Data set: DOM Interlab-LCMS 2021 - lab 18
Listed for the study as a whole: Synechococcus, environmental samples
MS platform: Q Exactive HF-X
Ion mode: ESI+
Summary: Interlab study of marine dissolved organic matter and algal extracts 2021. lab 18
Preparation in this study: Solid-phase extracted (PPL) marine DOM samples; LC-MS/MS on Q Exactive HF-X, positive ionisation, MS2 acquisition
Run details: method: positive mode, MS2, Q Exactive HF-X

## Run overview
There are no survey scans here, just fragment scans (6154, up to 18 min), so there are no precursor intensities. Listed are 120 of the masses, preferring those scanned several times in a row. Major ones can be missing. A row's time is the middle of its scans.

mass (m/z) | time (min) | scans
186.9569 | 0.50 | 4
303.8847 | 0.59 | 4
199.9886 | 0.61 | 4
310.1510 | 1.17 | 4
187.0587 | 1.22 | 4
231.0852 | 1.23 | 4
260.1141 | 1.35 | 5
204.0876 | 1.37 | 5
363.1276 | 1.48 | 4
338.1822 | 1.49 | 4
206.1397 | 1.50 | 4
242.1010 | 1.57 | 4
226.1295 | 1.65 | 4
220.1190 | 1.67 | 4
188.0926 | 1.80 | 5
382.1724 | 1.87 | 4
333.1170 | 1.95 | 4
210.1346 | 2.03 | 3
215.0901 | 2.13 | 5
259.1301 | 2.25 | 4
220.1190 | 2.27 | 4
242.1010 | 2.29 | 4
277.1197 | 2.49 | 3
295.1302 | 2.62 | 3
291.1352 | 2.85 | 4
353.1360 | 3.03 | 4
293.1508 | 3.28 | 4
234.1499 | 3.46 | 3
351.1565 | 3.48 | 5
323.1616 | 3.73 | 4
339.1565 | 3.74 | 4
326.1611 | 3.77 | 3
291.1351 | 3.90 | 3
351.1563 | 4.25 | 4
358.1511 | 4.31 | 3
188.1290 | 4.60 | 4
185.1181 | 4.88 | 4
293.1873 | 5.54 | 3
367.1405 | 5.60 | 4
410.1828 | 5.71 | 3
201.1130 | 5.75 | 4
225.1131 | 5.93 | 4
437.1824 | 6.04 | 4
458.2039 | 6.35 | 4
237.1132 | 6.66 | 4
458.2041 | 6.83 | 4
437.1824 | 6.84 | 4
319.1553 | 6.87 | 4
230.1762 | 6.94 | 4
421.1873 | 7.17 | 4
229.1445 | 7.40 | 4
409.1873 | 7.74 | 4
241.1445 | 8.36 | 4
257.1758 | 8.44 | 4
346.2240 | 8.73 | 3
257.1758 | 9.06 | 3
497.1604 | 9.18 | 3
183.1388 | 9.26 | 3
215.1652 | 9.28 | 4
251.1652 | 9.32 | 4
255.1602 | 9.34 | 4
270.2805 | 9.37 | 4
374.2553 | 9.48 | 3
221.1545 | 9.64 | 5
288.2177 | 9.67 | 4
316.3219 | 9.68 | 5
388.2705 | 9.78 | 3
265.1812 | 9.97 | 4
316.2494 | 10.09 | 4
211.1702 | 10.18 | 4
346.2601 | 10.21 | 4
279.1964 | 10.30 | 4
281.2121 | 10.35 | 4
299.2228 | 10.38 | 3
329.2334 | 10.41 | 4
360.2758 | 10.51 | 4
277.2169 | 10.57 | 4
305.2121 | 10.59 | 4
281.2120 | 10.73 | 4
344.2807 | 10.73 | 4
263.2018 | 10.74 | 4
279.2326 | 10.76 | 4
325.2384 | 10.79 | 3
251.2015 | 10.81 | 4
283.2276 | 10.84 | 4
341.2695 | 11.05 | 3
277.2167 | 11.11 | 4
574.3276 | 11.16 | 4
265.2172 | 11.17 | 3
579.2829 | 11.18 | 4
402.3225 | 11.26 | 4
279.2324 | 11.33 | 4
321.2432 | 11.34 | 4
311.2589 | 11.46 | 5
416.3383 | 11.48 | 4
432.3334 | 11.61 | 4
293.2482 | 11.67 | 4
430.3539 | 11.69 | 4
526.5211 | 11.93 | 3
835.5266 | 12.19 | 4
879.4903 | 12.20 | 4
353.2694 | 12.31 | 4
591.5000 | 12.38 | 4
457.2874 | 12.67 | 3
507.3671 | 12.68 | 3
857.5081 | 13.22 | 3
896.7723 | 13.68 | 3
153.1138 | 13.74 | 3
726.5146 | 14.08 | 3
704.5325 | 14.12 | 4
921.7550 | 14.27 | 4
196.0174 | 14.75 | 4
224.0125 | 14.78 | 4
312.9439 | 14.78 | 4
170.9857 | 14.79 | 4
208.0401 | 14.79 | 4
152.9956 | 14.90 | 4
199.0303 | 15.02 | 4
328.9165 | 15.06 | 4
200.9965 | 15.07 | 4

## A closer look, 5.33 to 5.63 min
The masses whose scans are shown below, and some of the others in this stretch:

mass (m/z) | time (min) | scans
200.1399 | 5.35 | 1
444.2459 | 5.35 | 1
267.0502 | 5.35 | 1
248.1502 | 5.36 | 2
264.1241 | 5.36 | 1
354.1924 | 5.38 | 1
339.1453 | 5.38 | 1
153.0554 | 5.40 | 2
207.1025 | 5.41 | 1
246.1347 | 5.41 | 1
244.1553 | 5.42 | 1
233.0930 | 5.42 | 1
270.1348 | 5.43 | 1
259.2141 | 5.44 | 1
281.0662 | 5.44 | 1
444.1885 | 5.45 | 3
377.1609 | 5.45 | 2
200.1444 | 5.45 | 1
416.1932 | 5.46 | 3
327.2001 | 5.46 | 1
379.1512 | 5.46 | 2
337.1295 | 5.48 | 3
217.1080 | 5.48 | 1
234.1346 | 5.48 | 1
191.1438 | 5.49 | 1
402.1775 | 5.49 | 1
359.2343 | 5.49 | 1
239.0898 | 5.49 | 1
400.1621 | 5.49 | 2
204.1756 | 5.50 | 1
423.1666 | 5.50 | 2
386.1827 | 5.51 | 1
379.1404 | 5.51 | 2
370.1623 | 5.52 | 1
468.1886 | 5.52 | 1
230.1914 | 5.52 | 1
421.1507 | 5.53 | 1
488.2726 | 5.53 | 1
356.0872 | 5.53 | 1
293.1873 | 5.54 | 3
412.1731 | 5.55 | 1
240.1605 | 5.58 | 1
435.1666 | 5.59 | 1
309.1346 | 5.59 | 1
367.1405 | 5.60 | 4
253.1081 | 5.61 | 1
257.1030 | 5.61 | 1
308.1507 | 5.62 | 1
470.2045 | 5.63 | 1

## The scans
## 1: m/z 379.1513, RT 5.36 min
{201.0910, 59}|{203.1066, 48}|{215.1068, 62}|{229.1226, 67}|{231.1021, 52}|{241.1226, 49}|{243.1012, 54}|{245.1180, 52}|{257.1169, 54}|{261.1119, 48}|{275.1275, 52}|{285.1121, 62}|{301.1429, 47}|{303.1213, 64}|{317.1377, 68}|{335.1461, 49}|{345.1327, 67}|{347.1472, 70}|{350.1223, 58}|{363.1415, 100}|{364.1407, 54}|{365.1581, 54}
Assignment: Reads as calcium adduct ion (CaC18H29NO3S+). (p = 0.68)

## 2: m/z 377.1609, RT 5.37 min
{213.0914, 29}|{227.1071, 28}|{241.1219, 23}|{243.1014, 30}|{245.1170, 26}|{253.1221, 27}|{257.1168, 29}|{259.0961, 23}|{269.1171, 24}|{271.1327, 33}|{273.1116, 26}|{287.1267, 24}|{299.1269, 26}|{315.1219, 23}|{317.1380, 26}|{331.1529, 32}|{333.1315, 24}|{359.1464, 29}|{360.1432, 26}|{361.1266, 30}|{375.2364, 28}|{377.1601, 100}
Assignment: Likely formula C20H24O7 ([M+H]+, ion C20H25O7+). (p = 0.73).
Peak assignments: 213.0914 = C14H13O2+; 227.1071 = C15H15O2+; 241.1219 = C16H17O2+; 243.1014 = C15H15O3+; 245.1170 = C15H17O3+; 253.1221 = C17H17O2+; 257.1168 = C16H17O3+; 259.0961 = C15H15O4+; 269.1171 = C17H17O3+; 271.1327 = C17H19O3+; 273.1116 = C16H17O4+; 299.1269 = C18H19O4+; 315.1219 = C18H19O5+; 317.1380 = C18H21O5+; 331.1529 = C19H23O5+; 377.1601 = precursor

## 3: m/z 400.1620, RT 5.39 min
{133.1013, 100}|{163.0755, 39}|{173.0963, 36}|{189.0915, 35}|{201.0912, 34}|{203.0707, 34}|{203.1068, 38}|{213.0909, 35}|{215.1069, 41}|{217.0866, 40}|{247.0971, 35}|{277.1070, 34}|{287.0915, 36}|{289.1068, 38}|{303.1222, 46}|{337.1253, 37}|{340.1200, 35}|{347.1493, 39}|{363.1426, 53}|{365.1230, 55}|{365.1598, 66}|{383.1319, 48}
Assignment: Ion formula probably C18H26NO9+. (p = 0.78).
Peak assignments: 133.1013 = C10H13+; 163.0755 = C10H11O2+; 173.0963 = C12H13O+; 189.0915 = C12H13O2+; 201.0912 = C13H13O2+; 203.0707 = C12H11O3+; 203.1068 = C13H15O2+; 213.0909 = C14H13O2+; 215.1069 = C14H15O2+; 217.0866 = C13H13O3+; 247.0971 = C14H15O4+; 277.1070 = C15H17O5+; 287.0915 = C16H15O5+; 289.1068 = C16H17O5+; 303.1222 = C17H19O5+; 365.1230 = C18H21O8+

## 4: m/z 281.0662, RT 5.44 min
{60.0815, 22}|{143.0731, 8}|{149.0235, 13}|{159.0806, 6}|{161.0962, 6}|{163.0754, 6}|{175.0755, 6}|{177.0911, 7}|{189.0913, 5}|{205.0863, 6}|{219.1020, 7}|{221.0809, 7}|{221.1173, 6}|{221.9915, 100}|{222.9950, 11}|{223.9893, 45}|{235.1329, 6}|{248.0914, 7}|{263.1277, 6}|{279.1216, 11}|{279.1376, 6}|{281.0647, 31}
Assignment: The ion is C13H18BrN2+. (p = 1.00).
Peak assignments: 60.0815 = C3H10N+; 221.9915 = C10H9BrN+; 281.0647 = precursor

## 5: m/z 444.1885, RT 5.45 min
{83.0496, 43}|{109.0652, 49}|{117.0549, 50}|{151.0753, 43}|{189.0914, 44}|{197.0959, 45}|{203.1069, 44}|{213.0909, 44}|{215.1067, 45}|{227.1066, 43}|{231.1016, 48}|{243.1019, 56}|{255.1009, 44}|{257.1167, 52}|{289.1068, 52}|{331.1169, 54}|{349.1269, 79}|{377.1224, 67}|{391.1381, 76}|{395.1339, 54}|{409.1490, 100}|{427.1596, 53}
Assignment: Ion formula probably C20H30NO10+. (p = 0.61).
Peak assignments: 83.0496 = C5H7O+; 109.0652 = C7H9O+; 117.0549 = C5H9O3+; 151.0753 = C9H11O2+; 189.0914 = C12H13O2+; 197.0959 = C14H13O+; 203.1069 = C13H15O2+; 213.0909 = C14H13O2+; 215.1067 = C14H15O2+; 227.1066 = C15H15O2+; 231.1016 = C14H15O3+; 243.1019 = C15H15O3+; 331.1169 = C18H19O6+; 377.1224 = C19H21O8+; 391.1381 = C20H23O8+; 395.1339 = C19H23O9+; 409.1490 = C20H25O9+; 427.1596 = C20H27O10+

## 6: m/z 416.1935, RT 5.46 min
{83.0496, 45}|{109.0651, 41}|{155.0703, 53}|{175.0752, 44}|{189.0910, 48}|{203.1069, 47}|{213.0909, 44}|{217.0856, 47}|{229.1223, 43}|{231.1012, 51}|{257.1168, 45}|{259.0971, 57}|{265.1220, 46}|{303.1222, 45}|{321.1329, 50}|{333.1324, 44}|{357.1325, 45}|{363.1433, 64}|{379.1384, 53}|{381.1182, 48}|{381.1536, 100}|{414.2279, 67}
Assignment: Likely formula C19H26O9 ([M+NH4]+, ion C19H30NO9+). This scan alone may not settle the call. (p = 0.83).
Peak assignments: 83.0496 = C5H7O+; 109.0651 = C7H9O+; 155.0703 = C8H11O3+; 175.0752 = C11H11O2+; 189.0910 = C12H13O2+; 203.1069 = C13H15O2+; 213.0909 = C14H13O2+; 217.0856 = C13H13O3+; 257.1168 = C16H17O3+; 265.1220 = C18H17O2+; 303.1222 = C17H19O5+; 321.1329 = C17H21O6+; 333.1324 = C18H21O6+; 363.1433 = C19H23O7+; 381.1536 = C19H25O8+

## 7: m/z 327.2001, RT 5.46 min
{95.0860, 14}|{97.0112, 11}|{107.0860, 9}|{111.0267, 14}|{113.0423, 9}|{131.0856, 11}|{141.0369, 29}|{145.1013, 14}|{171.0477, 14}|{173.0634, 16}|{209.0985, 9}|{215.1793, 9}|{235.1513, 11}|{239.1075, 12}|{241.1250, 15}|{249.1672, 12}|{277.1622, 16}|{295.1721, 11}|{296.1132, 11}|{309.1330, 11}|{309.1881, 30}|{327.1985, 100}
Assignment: The ion is C18H31O3S+. (p = 0.97).
Peak assignments: 95.0860 = C7H11+; 97.0112 = C5H5S+; 107.0860 = C8H11+; 111.0267 = C6H7S+; 113.0423 = C6H9S+; 131.0856 = C10H11+; 141.0369 = C7H9OS+; 145.1013 = C11H13+; 171.0477 = C8H11O2S+; 173.0634 = C8H13O2S+; 215.1793 = C16H23+; 235.1513 = C15H23S+; 241.1250 = C13H21O2S+; 249.1672 = C16H25S+; 277.1622 = C17H25OS+; 295.1721 = C17H27O2S+; 309.1881 = C18H29O2S+; 327.1985 = precursor

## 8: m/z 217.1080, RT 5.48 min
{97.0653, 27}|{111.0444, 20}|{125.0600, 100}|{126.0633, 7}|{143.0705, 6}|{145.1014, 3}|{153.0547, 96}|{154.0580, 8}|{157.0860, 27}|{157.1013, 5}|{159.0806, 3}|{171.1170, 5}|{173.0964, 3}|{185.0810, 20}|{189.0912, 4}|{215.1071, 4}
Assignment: Likely formula C10H16O5 ([M+H]+, ion C10H17O5+). (p = 0.97).
Peak assignments: 97.0653 = C6H9O+; 111.0444 = C6H7O2+; 125.0600 = C7H9O2+; 143.0705 = C7H11O3+; 153.0547 = C8H9O3+; 157.0860 = C8H13O3+; 185.0810 = C9H13O4+
Chance of each structure for C10H16O5 [M+H]+: dimethyl 4-oxooctanedioate, COC(=O)CCCC(=O)CCC(=O)OC 0.06; dimethyl 3-acetylhexanedioate, COC(=O)CCC(CC(=O)OC)C(C)=O 0.04; none of these 0.90

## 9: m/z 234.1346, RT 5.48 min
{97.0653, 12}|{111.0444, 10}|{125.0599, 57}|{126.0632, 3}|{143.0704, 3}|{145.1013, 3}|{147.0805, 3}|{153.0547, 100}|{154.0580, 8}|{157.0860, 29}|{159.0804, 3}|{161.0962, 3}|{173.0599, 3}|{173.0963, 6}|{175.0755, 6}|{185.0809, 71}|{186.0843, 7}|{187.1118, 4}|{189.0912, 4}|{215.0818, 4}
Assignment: Likely formula C10H16O5 ([M+NH4]+, ion C10H20NO5+). (p = 1.00).
Peak assignments: 97.0653 = C6H9O+; 111.0444 = C6H7O2+; 125.0599 = C7H9O2+; 153.0547 = C8H9O3+; 157.0860 = C8H13O3+; 185.0809 = C9H13O4+

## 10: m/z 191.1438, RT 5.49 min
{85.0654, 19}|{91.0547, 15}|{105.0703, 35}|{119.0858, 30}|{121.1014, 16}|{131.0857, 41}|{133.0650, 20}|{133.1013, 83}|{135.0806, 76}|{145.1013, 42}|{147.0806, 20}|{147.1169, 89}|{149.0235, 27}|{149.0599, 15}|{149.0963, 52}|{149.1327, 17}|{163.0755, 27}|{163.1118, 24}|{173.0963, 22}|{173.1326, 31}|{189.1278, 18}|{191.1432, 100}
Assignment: The ion is C13H19O+. (p = 1.00).
Peak assignments: 85.0654 = C5H9O+; 91.0547 = C7H7+; 105.0703 = C8H9+; 119.0858 = C9H11+; 131.0857 = C10H11+; 133.0650 = C9H9O+; 133.1013 = C10H13+; 135.0806 = C9H11O+; 145.1013 = C11H13+; 147.0806 = C10H11O+; 147.1169 = C11H15+; 149.0963 = C10H13O+; 149.1327 = C11H17+; 163.1118 = C11H15O+; 173.1326 = C13H17+; 191.1432 = precursor

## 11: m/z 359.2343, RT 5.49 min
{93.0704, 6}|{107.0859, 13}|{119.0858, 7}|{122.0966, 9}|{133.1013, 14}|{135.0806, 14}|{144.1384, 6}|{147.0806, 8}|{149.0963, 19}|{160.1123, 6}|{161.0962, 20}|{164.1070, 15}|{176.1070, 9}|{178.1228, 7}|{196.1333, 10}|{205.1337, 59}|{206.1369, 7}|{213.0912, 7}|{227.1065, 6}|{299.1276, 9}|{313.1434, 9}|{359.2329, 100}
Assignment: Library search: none. Tentative formulas, best first: C21H31N2O3+, score 0.45. Small ions: 160.1123 C11H14N+, 133.1013 C10H13+, 122.0966 C8H12N+, 119.0858 C9H11+, 107.0859 C8H11+, 93.0704 C7H9+.

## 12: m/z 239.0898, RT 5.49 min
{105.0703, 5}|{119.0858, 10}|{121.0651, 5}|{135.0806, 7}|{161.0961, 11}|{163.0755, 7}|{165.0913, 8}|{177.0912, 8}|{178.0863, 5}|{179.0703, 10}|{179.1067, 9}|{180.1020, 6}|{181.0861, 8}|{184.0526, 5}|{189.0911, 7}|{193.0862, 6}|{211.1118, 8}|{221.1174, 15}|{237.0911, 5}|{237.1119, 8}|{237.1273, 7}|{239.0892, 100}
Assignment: Comes out with scan 9, and the two masses fit one molecule, C10H16O5, as [M+NH4]+ there and [M+Na]+ here. The ion is then C10H16NaO5+.

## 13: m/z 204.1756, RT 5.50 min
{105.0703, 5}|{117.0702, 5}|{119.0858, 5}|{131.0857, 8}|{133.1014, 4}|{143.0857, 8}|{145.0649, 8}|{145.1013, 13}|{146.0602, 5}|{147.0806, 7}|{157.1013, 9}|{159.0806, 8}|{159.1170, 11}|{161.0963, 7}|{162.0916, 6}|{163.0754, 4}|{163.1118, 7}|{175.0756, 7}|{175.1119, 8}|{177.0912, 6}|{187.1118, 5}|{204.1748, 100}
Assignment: Ion formula probably C14H22N+.

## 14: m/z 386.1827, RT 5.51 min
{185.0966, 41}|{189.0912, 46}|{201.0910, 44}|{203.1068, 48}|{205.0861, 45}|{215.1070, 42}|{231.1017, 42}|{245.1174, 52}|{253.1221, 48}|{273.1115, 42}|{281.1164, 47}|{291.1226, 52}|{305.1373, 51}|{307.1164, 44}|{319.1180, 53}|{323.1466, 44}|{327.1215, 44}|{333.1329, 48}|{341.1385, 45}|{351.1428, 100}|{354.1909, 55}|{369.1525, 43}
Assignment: Ion formula probably C18H28NO8+. (p = 0.58).
Peak assignments: 185.0966 = C13H13O+; 189.0912 = C12H13O2+; 201.0910 = C13H13O2+; 203.1068 = C13H15O2+; 205.0861 = C12H13O3+; 245.1174 = C15H17O3+; 253.1221 = C17H17O2+; 273.1115 = C16H17O4+; 291.1226 = C16H19O5+; 305.1373 = C17H21O5+; 319.1180 = C17H19O6+; 333.1329 = C18H21O6+; 351.1428 = C18H23O7+

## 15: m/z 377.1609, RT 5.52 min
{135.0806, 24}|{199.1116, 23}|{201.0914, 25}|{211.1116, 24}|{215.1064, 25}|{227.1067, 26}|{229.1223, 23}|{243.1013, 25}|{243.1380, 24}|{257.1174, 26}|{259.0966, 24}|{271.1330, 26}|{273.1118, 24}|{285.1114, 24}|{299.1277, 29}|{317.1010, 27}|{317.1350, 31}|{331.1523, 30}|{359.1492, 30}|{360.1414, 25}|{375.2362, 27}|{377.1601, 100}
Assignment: Likely formula C20H24O7 ([M+H]+, ion C20H25O7+). (p = 0.83).
Peak assignments: 135.0806 = C9H11O+; 199.1116 = C14H15O+; 201.0914 = C13H13O2+; 211.1116 = C15H15O+; 215.1064 = C14H15O2+; 227.1067 = C15H15O2+; 229.1223 = C15H17O2+; 243.1013 = C15H15O3+; 243.1380 = C16H19O2+; 257.1174 = C16H17O3+; 259.0966 = C15H15O4+; 271.1330 = C17H19O3+; 273.1118 = C16H17O4+; 285.1114 = C17H17O4+; 299.1277 = C18H19O4+; 317.1010 = C17H17O6+; 359.1492 = C20H23O6+; 377.1601 = precursor

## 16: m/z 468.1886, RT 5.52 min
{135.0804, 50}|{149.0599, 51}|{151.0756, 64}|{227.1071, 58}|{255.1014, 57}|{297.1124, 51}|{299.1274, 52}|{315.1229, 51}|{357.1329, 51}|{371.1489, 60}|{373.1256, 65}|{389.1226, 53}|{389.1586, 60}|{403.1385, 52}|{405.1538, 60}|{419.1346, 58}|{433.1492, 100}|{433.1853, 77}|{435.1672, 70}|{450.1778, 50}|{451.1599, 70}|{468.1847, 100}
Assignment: The ion is C22H30NO10+. (p = 0.97).
Peak assignments: 135.0804 = C9H11O+; 149.0599 = C9H9O2+; 151.0756 = C9H11O2+; 227.1071 = C15H15O2+; 255.1014 = C16H15O3+; 299.1274 = C18H19O4+; 315.1229 = C18H19O5+; 357.1329 = C20H21O6+; 371.1489 = C21H23O6+; 389.1226 = C20H21O8+; 389.1586 = C21H25O7+; 403.1385 = C21H23O8+; 405.1538 = C21H25O8+; 419.1346 = C21H23O9+; 433.1492 = C22H25O9+; 450.1778 = C22H28NO9+; 451.1599 = C22H27O10+; 468.1847 = precursor

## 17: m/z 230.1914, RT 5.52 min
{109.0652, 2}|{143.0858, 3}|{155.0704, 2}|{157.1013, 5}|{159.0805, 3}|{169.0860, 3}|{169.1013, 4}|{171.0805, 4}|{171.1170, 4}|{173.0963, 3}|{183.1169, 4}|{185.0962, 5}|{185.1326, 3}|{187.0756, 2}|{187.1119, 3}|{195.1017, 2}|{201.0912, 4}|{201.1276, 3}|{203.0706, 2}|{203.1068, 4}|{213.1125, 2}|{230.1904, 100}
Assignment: Ion formula probably C16H24N+.

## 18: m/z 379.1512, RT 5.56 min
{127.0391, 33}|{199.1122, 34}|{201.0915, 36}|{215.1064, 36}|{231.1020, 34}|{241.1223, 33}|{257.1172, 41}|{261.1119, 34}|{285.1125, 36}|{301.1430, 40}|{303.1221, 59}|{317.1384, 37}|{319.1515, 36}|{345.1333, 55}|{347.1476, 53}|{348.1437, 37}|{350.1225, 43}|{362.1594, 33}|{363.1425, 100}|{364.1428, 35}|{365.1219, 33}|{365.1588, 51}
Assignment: Reads as calcium adduct ion (CaC18H29NO3S+). (p = 0.68)

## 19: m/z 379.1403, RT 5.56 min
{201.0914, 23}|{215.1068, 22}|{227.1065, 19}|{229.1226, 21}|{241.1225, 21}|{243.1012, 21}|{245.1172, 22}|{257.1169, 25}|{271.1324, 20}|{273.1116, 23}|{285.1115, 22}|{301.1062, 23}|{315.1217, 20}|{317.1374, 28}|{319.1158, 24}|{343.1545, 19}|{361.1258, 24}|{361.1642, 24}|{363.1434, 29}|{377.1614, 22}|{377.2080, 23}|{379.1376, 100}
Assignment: The ion is C19H23O8+. (p = 0.97).
Peak assignments: 201.0914 = C13H13O2+; 215.1068 = C14H15O2+; 227.1065 = C15H15O2+; 229.1226 = C15H17O2+; 241.1225 = C16H17O2+; 243.1012 = C15H15O3+; 245.1172 = C15H17O3+; 257.1169 = C16H17O3+; 271.1324 = C17H19O3+; 273.1116 = C16H17O4+; 285.1115 = C17H17O4+; 301.1062 = C17H17O5+; 315.1217 = C18H19O5+; 317.1374 = C18H21O5+; 379.1376 = precursor

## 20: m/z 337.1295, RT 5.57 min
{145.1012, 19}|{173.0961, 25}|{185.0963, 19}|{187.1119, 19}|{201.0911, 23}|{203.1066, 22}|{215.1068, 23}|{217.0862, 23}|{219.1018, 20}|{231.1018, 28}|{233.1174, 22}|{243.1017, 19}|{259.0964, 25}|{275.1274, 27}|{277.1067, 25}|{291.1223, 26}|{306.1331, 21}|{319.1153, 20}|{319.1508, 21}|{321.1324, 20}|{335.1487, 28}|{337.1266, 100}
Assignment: Likely formula C17H20O7 ([M+H]+, ion C17H21O7+). (p = 0.84).
Peak assignments: 145.1012 = C11H13+; 173.0961 = C12H13O+; 185.0963 = C13H13O+; 187.1119 = C13H15O+; 201.0911 = C13H13O2+; 203.1066 = C13H15O2+; 215.1068 = C14H15O2+; 217.0862 = C13H13O3+; 219.1018 = C13H15O3+; 231.1018 = C14H15O3+; 233.1174 = C14H17O3+; 243.1017 = C15H15O3+; 259.0964 = C15H15O4+; 275.1274 = C16H19O4+; 277.1067 = C15H17O5+; 291.1223 = C16H19O5+; 337.1266 = precursor

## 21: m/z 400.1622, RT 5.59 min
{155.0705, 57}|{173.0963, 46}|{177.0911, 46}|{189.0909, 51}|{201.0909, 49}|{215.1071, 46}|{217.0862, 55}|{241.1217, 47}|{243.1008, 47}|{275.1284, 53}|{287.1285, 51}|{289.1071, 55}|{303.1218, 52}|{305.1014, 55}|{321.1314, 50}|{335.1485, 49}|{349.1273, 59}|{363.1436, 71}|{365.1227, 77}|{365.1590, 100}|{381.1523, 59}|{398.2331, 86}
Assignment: Ion formula probably C18H26NO9+. This scan alone may not settle the call. (p = 0.78).
Peak assignments: 155.0705 = C8H11O3+; 173.0963 = C12H13O+; 177.0911 = C11H13O2+; 189.0909 = C12H13O2+; 201.0909 = C13H13O2+; 215.1071 = C14H15O2+; 217.0862 = C13H13O3+; 241.1217 = C16H17O2+; 243.1008 = C15H15O3+; 275.1284 = C16H19O4+; 287.1285 = C17H19O4+; 289.1071 = C16H17O5+; 303.1218 = C17H19O5+; 305.1014 = C16H17O6+; 365.1227 = C18H21O8+

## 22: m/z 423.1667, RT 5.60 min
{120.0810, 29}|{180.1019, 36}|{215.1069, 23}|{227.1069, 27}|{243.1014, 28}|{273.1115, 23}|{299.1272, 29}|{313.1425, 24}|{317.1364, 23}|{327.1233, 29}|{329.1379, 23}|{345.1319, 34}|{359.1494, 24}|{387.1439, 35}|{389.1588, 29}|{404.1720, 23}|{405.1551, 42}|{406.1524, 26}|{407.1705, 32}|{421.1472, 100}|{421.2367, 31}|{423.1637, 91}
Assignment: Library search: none. No confident formula. Neutral losses: H2O to 405.1551, 2 H2O to 387.1439, CH2O2 + H2O to 359.1494, C6H12O6 to 243.1014. Small ions: 120.0810 C8H10N+.

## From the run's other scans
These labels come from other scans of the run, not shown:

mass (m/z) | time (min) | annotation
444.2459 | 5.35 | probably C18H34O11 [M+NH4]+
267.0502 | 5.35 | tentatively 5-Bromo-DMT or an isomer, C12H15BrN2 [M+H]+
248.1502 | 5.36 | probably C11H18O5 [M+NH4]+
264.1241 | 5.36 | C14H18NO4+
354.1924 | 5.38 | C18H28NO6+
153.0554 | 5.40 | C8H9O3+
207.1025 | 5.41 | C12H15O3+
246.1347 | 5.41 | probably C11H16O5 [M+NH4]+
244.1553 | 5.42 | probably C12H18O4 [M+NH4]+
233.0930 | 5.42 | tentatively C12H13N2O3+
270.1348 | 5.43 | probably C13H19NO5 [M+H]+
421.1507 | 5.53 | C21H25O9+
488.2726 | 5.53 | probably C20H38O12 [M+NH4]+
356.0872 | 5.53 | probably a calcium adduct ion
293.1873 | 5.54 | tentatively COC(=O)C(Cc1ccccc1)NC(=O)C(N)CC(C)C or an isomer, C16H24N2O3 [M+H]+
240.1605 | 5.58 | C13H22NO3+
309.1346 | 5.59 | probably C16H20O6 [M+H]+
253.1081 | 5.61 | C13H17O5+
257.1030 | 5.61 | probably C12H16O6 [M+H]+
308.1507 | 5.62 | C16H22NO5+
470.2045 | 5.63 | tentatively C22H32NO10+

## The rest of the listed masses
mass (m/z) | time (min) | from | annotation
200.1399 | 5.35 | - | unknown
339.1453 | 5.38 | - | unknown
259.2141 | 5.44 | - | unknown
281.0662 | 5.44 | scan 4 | C13H18BrN2+
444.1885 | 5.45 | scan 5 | tentatively C20H30NO10+
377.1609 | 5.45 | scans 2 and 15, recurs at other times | probably C20H24O7 [M+H]+ (perhaps background, or a peak's tail)
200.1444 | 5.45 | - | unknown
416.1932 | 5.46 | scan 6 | probably C19H26O9 [M+NH4]+
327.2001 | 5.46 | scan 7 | C18H31O3S+
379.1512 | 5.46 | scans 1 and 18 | probably a calcium adduct ion
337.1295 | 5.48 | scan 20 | probably C17H20O7 [M+H]+
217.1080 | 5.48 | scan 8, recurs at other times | probably C10H16O5 [M+H]+ (perhaps background, or a peak's tail)
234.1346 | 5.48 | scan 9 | probably C10H16O5 [M+NH4]+
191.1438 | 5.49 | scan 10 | C13H19O+
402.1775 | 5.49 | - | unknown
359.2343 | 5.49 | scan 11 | unknown
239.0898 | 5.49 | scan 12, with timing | probably [M+Na]+ of the molecule that gives 234.1346 (C10H16O5)
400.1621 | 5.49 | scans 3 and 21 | tentatively C18H26NO9+
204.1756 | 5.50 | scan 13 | tentatively C14H22N+
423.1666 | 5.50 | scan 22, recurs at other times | unknown (perhaps background, or a peak's tail)
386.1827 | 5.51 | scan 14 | tentatively C18H28NO8+
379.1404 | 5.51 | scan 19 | C19H23O8+
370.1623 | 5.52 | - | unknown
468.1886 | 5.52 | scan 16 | C22H30NO10+
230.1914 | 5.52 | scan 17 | tentatively C16H24N+
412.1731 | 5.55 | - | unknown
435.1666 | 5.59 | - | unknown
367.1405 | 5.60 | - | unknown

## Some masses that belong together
- At 5.48 min, 2 masses probably come from one molecule, C10H16O5: 234.1346 [M+NH4]+ and 239.0898 [M+Na]+.